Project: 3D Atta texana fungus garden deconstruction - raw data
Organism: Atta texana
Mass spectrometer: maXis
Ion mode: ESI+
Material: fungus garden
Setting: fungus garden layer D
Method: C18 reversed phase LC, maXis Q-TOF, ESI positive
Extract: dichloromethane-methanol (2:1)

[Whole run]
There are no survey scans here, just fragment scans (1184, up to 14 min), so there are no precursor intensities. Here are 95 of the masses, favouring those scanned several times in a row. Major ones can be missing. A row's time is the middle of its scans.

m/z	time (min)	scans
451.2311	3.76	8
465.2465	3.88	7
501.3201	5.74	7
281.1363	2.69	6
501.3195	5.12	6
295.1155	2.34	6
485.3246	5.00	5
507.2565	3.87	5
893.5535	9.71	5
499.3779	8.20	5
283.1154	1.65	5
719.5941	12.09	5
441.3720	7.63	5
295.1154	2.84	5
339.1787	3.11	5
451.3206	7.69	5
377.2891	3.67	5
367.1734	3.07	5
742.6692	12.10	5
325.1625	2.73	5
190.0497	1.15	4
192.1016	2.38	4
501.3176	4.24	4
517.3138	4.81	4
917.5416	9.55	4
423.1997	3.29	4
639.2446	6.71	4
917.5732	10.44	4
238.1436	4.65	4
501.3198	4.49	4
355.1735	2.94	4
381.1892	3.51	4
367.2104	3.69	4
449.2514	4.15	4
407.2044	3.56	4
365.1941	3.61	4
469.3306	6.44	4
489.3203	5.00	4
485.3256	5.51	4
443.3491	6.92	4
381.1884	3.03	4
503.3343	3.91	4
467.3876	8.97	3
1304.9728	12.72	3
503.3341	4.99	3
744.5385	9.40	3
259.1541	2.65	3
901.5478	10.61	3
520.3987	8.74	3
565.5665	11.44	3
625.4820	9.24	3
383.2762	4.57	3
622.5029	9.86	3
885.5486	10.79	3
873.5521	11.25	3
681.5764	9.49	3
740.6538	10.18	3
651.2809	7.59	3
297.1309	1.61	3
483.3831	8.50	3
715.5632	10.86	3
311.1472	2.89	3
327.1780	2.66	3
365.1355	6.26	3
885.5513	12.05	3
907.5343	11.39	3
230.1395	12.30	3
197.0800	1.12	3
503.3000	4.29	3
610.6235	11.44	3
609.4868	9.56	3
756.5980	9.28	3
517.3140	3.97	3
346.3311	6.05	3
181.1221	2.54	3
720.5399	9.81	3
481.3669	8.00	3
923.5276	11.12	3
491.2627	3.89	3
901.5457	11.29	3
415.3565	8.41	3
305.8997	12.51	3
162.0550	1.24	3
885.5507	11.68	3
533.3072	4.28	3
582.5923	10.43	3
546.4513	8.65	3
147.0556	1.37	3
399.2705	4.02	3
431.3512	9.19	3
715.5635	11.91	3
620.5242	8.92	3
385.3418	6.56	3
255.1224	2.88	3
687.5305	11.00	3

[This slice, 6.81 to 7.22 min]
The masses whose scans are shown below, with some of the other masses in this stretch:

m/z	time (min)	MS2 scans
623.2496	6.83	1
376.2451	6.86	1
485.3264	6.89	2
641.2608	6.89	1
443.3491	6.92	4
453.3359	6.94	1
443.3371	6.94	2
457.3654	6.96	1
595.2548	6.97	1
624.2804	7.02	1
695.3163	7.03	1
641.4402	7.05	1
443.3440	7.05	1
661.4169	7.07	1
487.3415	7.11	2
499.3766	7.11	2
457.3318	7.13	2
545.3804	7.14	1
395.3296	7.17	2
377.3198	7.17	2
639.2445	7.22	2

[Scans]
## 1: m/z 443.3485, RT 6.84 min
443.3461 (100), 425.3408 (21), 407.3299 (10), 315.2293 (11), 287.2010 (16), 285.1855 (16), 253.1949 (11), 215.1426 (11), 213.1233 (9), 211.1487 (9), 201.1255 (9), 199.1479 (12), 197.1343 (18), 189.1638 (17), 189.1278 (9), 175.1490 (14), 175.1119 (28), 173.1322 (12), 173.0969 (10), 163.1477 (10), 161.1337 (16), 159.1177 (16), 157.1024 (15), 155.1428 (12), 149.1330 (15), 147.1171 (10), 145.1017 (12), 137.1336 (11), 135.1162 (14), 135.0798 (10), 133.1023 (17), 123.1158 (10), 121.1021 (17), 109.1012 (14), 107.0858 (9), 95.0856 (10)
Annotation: Low-mass fragments fit 173.1322 C13H17+, 163.1477 C12H19+, 149.1330 C11H17+, 147.1171 C11H15+, 145.1017 C11H13+, 135.1162 C10H15+, 109.1012 C8H13+, 107.0858 C8H11+, 95.0856 C7H11+.

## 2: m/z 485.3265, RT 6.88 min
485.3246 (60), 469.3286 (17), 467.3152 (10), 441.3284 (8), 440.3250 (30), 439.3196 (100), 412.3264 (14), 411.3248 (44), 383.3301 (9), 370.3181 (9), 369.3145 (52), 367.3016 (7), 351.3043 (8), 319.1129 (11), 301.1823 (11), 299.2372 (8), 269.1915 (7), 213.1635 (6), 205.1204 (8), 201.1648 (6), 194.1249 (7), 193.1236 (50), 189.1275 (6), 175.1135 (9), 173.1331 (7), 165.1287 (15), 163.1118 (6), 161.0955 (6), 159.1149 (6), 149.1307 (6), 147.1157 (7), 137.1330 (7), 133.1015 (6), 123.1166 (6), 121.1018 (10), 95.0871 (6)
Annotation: Ion C30H45O5+, likely [M+H]+ of C30H44O5; structure open.
Candidates for C30H44O5 [M+H]+, with the chance of each: CC1(C(=O)O)CCC2(C)CCC3(C)C(=CC(=O)C4C5(C)CCCC(C)(C(=O)O)C5CCC43C)C2C1 (0.10); C=C(C)C1CCC2(C(=O)O)CCC3(C)C(CCC4C5(C)CC(=O)OC(=O)C(C)(C)C5CCC43C)C12 (0.06); none of these (0.84)
Fragment ions: 485.3246 = C30H45O5+ (precursor); 467.3152 = C30H43O4+; 439.3196 = C29H43O3+; 411.3248 = C28H43O2+; 383.3301 = C27H43O+; 369.3145 = C26H41O+; 351.3043 = C26H39+; 299.2372 = C21H31O+; 213.1635 = C16H21+; 189.1275 = C13H17O+; 173.1331 = C13H17+; 163.1118 = C11H15O+; 161.0955 = C11H13O+; 147.1157 = C11H15+; 137.1330 = C10H17+; 123.1166 = C9H15+

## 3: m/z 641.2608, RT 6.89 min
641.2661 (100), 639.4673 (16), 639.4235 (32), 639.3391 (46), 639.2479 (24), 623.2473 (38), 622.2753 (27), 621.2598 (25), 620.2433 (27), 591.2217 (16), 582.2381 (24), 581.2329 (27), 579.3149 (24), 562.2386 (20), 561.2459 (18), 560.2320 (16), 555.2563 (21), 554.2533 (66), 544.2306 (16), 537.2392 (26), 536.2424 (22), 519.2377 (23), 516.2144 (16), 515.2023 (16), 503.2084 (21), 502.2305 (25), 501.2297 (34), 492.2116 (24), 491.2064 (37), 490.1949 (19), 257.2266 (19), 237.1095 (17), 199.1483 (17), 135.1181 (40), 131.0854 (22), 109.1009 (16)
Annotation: Low-mass fragments fit 131.0854 C10H11+, 109.1009 C8H13+.

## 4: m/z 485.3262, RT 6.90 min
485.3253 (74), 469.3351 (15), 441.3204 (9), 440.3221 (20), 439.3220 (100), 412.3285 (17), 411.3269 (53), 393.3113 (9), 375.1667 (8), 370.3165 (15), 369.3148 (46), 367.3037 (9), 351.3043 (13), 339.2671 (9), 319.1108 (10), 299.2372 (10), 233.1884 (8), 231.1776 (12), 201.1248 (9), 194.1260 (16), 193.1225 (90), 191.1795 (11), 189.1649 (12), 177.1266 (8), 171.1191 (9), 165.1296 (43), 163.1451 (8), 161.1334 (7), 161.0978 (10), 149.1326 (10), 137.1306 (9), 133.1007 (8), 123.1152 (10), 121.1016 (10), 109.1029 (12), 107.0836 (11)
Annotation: Ion formula C30H45O5+; adduct and structure open. A better scan would help confirm this.
Fragment ions: 485.3253 = C30H45O5+ (precursor); 439.3220 = C29H43O3+; 411.3269 = C28H43O2+; 369.3148 = C26H41O+; 351.3043 = C26H39+; 339.2671 = C24H35O+; 299.2372 = C21H31O+; 193.1225 = C12H17O2+; 191.1795 = C14H23+; 177.1266 = C12H17O+; 149.1326 = C11H17+

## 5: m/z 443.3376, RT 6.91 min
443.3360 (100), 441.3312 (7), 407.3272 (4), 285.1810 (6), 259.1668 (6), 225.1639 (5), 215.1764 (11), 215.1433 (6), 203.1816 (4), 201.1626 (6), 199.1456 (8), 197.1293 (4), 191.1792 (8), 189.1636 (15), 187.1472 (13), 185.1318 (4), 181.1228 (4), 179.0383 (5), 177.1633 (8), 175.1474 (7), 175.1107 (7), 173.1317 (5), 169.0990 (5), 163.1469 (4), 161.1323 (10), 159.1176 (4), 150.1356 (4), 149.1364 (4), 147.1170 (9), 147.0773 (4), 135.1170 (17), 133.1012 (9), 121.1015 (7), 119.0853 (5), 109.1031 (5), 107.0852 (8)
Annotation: Ranked ion formulas (unconfirmed): C25H47O6+, score 0.13. Low-mass fragments fit 173.1317 C13H17+, 161.1323 C12H17+, 147.1170 C11H15+, 135.1170 C10H15+, 119.0853 C9H11+, 107.0852 C8H11+.

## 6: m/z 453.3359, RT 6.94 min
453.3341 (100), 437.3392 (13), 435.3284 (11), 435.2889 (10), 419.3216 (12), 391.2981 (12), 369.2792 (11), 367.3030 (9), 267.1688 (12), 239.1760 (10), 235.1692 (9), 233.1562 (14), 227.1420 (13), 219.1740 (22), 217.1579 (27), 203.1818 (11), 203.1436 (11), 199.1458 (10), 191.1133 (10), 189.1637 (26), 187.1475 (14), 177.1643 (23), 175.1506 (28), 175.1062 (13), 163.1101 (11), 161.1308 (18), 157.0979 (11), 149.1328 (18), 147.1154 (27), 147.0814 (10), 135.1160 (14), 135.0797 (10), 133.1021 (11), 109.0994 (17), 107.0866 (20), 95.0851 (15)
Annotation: Ion formula C30H45O3+; adduct and structure open.

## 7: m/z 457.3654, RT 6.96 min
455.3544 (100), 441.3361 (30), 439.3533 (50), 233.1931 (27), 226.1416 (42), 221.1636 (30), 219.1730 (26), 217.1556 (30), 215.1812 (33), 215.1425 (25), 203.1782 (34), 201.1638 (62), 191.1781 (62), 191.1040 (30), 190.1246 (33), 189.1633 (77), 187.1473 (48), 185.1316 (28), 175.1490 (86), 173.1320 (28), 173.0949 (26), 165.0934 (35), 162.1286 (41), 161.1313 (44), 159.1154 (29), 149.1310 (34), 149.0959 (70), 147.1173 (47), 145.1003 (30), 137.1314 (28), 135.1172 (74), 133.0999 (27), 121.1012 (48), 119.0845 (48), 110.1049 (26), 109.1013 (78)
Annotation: Tentative composition C30H49O3+.

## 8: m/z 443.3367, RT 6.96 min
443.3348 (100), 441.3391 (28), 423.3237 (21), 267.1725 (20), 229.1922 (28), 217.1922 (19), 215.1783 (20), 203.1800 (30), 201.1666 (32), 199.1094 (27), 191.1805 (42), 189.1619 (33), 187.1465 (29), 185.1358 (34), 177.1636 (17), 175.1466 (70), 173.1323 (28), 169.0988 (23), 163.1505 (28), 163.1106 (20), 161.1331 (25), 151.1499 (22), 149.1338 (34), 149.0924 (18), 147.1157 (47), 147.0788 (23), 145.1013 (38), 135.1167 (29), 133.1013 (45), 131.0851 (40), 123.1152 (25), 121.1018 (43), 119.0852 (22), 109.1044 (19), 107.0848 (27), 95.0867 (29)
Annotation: Low-mass fragments fit 173.1323 C13H17+, 161.1331 C12H17+, 145.1013 C11H13+, 135.1167 C10H15+, 131.0851 C10H11+, 119.0852 C9H11+, 107.0848 C8H11+.

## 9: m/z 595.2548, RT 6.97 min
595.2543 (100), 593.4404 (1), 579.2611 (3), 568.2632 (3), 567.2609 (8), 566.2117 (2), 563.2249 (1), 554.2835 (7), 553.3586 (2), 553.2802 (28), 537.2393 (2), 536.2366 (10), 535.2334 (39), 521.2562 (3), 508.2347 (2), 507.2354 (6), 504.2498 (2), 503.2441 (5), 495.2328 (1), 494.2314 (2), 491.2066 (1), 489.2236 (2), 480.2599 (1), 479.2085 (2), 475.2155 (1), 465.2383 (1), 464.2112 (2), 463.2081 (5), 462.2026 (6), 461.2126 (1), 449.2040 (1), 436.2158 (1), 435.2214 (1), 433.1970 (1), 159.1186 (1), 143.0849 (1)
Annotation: Ion C34H35N4O6+, likely [M+H]+ of C34H34N4O6; structure open.
Fragment ions: 595.2543 = C34H35N4O6+ (precursor); 567.2609 = C33H35N4O5+; 535.2334 = C32H31N4O4+; 521.2562 = C32H33N4O3+; 494.2314 = C32H32NO4+; 479.2085 = C29H27N4O3+; 463.2081 = C26H29N3O5+•; 462.2026 = C26H28N3O5+

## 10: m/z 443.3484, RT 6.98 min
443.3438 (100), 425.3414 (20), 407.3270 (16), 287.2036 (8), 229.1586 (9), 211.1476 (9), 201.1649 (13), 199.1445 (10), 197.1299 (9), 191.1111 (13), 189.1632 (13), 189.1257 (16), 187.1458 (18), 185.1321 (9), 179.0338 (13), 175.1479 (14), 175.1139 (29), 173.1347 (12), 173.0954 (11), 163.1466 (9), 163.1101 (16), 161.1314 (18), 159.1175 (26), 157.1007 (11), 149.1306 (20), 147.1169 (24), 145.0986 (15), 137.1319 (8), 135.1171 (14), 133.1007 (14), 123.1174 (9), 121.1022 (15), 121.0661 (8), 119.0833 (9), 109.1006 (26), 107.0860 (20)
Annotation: Losses from the precursor: 2 H2O to 407.3270. Low-mass fragments fit 159.1175 C12H15+, 157.1007 C12H13+, 147.1169 C11H15+, 137.1319 C10H17+, 135.1171 C10H15+, 123.1174 C9H15+, 109.1006 C8H13+, 107.0860 C8H11+.

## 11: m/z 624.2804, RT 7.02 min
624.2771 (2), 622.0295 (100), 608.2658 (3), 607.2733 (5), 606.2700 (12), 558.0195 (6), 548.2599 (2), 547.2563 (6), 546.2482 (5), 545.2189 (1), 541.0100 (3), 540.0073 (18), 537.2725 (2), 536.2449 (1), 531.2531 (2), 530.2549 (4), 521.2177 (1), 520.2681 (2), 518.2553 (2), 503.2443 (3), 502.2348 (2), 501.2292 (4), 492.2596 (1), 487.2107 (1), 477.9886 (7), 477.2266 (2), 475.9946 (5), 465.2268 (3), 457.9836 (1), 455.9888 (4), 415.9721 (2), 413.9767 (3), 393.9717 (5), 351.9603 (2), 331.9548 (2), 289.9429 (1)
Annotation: Tentative composition C35H38N5O6+. Another ion of the same compound would help confirm this. Some main peaks are unassigned, so the spectrum may be mixed.

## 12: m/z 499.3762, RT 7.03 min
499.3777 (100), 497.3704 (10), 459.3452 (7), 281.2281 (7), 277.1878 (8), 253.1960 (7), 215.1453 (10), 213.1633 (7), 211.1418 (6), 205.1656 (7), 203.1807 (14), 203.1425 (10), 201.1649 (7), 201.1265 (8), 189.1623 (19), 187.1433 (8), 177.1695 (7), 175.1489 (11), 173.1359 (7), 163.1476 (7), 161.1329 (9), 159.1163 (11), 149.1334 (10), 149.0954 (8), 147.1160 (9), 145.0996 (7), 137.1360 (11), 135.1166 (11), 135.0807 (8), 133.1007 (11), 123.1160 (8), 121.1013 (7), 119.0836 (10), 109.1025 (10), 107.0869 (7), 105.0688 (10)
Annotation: Ion formula C32H51O4+; adduct and structure open.

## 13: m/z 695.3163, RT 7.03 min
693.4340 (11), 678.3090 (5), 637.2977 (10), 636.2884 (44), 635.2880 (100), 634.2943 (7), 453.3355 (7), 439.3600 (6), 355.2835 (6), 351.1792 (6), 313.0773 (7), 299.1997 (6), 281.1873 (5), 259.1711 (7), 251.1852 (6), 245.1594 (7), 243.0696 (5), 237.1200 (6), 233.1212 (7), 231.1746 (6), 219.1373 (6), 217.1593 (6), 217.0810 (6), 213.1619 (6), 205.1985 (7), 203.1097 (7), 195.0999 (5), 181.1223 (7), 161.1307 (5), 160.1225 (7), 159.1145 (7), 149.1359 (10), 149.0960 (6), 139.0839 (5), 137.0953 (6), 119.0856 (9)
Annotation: Low-mass fragments fit 149.0960 C10H13O+, 119.0856 C9H11+.

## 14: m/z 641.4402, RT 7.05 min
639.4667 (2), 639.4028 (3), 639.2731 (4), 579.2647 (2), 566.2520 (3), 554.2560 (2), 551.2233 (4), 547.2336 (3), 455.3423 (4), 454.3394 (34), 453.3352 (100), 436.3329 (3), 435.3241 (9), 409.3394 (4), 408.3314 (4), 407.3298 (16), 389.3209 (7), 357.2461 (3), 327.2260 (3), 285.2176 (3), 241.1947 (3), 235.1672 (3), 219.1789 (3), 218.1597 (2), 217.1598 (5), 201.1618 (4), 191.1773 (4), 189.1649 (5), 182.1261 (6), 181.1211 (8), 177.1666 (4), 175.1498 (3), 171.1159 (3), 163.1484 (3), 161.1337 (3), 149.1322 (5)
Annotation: Ion C39H61O7+, likely [M+H]+ of C39H60O7; structure open. Class: Prenol lipids.
Fragment ions: 453.3352 = C30H45O3+; 435.3241 = C30H43O2+; 407.3298 = C29H43O+; 389.3209 = C29H41+; 149.1322 = C11H17+

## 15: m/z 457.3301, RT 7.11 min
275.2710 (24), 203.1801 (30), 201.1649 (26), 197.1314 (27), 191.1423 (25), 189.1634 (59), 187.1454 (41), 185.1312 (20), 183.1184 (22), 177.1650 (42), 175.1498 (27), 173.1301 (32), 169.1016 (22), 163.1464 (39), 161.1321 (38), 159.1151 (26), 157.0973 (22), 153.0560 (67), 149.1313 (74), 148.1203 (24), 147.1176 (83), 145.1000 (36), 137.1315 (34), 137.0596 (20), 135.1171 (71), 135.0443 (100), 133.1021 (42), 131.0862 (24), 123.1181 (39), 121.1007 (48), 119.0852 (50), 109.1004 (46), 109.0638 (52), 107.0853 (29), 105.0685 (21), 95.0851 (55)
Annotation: Ion formula C29H45O4+; adduct and structure open. A better scan would help confirm this.
Fragment ions: 203.1801 = C15H23+; 197.1314 = C15H17+; 191.1423 = C13H19O+; 189.1634 = C14H21+; 169.1016 = C13H13+; 161.1321 = C12H17+; 147.1176 = C11H15+; 137.1315 = C10H17+; 137.0596 = C8H9O2+; 135.1171 = C10H15+; 135.0443 = C8H7O2+; 131.0862 = C10H11+; 119.0852 = C9H11+; 109.1004 = C8H13+; 109.0638 = C7H9O+; 107.0853 = C8H11+; 95.0851 = C7H11+

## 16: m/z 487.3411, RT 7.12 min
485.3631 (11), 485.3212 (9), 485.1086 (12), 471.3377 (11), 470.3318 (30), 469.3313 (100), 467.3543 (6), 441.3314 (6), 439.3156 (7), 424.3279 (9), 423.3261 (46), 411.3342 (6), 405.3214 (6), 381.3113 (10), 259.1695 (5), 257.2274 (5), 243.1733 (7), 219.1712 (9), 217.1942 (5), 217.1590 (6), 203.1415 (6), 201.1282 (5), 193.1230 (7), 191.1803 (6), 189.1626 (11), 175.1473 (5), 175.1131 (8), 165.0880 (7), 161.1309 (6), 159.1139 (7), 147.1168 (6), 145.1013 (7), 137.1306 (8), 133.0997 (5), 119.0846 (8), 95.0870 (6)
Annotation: Ion formula C30H47O5+; adduct and structure open. A better scan would help confirm this.
Fragment ions: 469.3313 = C30H45O4+; 423.3261 = C29H43O2+; 259.1695 = C17H23O2+; 257.2274 = C19H29+; 243.1733 = C17H23O+; 217.1942 = C16H25+; 217.1590 = C15H21O+; 201.1282 = C14H17O+; 193.1230 = C12H17O2+; 189.1626 = C14H21+; 175.1473 = C13H19+; 147.1168 = C11H15+; 145.1013 = C11H13+; 119.0846 = C9H11+

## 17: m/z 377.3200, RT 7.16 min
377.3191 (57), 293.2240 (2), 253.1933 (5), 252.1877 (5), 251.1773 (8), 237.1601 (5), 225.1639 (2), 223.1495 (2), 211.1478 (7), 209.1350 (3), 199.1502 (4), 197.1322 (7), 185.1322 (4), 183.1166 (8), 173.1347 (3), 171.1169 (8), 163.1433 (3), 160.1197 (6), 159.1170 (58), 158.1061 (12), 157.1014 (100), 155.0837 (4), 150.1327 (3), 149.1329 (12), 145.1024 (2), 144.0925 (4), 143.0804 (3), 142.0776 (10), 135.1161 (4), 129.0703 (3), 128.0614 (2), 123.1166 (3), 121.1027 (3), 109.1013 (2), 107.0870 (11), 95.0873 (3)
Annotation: Tentative composition C28H41+.
Fragment ions: 377.3191 = C28H41+ (precursor); 211.1478 = C16H19+; 197.1322 = C15H17+; 185.1322 = C14H17+; 183.1166 = C14H15+; 171.1169 = C13H15+; 159.1170 = C12H15+; 157.1014 = C12H13+; 149.1329 = C11H17+; 142.0776 = C11H10+•

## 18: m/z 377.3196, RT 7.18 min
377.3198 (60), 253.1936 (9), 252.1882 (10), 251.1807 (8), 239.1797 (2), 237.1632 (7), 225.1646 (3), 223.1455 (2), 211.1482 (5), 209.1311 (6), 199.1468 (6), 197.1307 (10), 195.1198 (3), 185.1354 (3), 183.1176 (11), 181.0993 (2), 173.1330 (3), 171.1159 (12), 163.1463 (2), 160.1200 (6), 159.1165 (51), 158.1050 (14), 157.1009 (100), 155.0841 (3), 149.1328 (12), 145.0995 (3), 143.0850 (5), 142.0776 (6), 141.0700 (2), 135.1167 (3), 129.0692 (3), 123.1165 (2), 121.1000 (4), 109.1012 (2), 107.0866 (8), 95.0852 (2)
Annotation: Tentative composition C28H41+.
Fragment ions: 377.3198 = C28H41+ (precursor); 253.1936 = C19H25+; 237.1632 = C18H21+; 211.1482 = C16H19+; 183.1176 = C14H15+; 171.1159 = C13H15+; 159.1165 = C12H15+; 157.1009 = C12H13+; 149.1328 = C11H17+; 143.0850 = C11H11+

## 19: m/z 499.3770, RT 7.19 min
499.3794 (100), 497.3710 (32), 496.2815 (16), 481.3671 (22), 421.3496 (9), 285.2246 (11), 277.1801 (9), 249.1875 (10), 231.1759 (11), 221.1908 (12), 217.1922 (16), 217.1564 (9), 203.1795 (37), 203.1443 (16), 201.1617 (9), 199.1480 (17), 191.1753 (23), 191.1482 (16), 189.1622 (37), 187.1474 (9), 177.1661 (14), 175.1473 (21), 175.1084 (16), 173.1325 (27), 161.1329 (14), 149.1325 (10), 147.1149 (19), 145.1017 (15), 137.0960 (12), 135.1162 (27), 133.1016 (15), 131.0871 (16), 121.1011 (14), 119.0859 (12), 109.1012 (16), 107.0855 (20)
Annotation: Ion formula C32H51O4+; adduct and structure open.

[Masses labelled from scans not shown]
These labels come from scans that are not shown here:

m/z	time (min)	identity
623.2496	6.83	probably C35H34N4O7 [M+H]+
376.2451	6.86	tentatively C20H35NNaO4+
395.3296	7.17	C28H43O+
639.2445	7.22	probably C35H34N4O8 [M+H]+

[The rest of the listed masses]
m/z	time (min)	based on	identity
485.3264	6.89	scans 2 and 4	probably C30H44O5 [M+H]+
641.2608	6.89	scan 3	unassigned
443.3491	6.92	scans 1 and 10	unassigned
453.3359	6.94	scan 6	probably C30H45O3+
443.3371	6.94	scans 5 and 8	unassigned
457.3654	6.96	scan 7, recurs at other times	tentatively C30H49O3+ (perhaps background, or a peak's tail)
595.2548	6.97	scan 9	probably C34H34N4O6 [M+H]+
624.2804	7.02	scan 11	tentatively C35H38N5O6+ (the spectrum may be mixed)
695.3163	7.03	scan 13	unassigned
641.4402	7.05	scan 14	probably C39H60O7 [M+H]+
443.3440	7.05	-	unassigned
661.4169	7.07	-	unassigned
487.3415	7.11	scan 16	probably C30H47O5+
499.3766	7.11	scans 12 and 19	probably C32H51O4+
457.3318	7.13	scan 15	probably C29H45O4+
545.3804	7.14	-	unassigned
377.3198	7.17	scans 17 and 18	tentatively C28H41+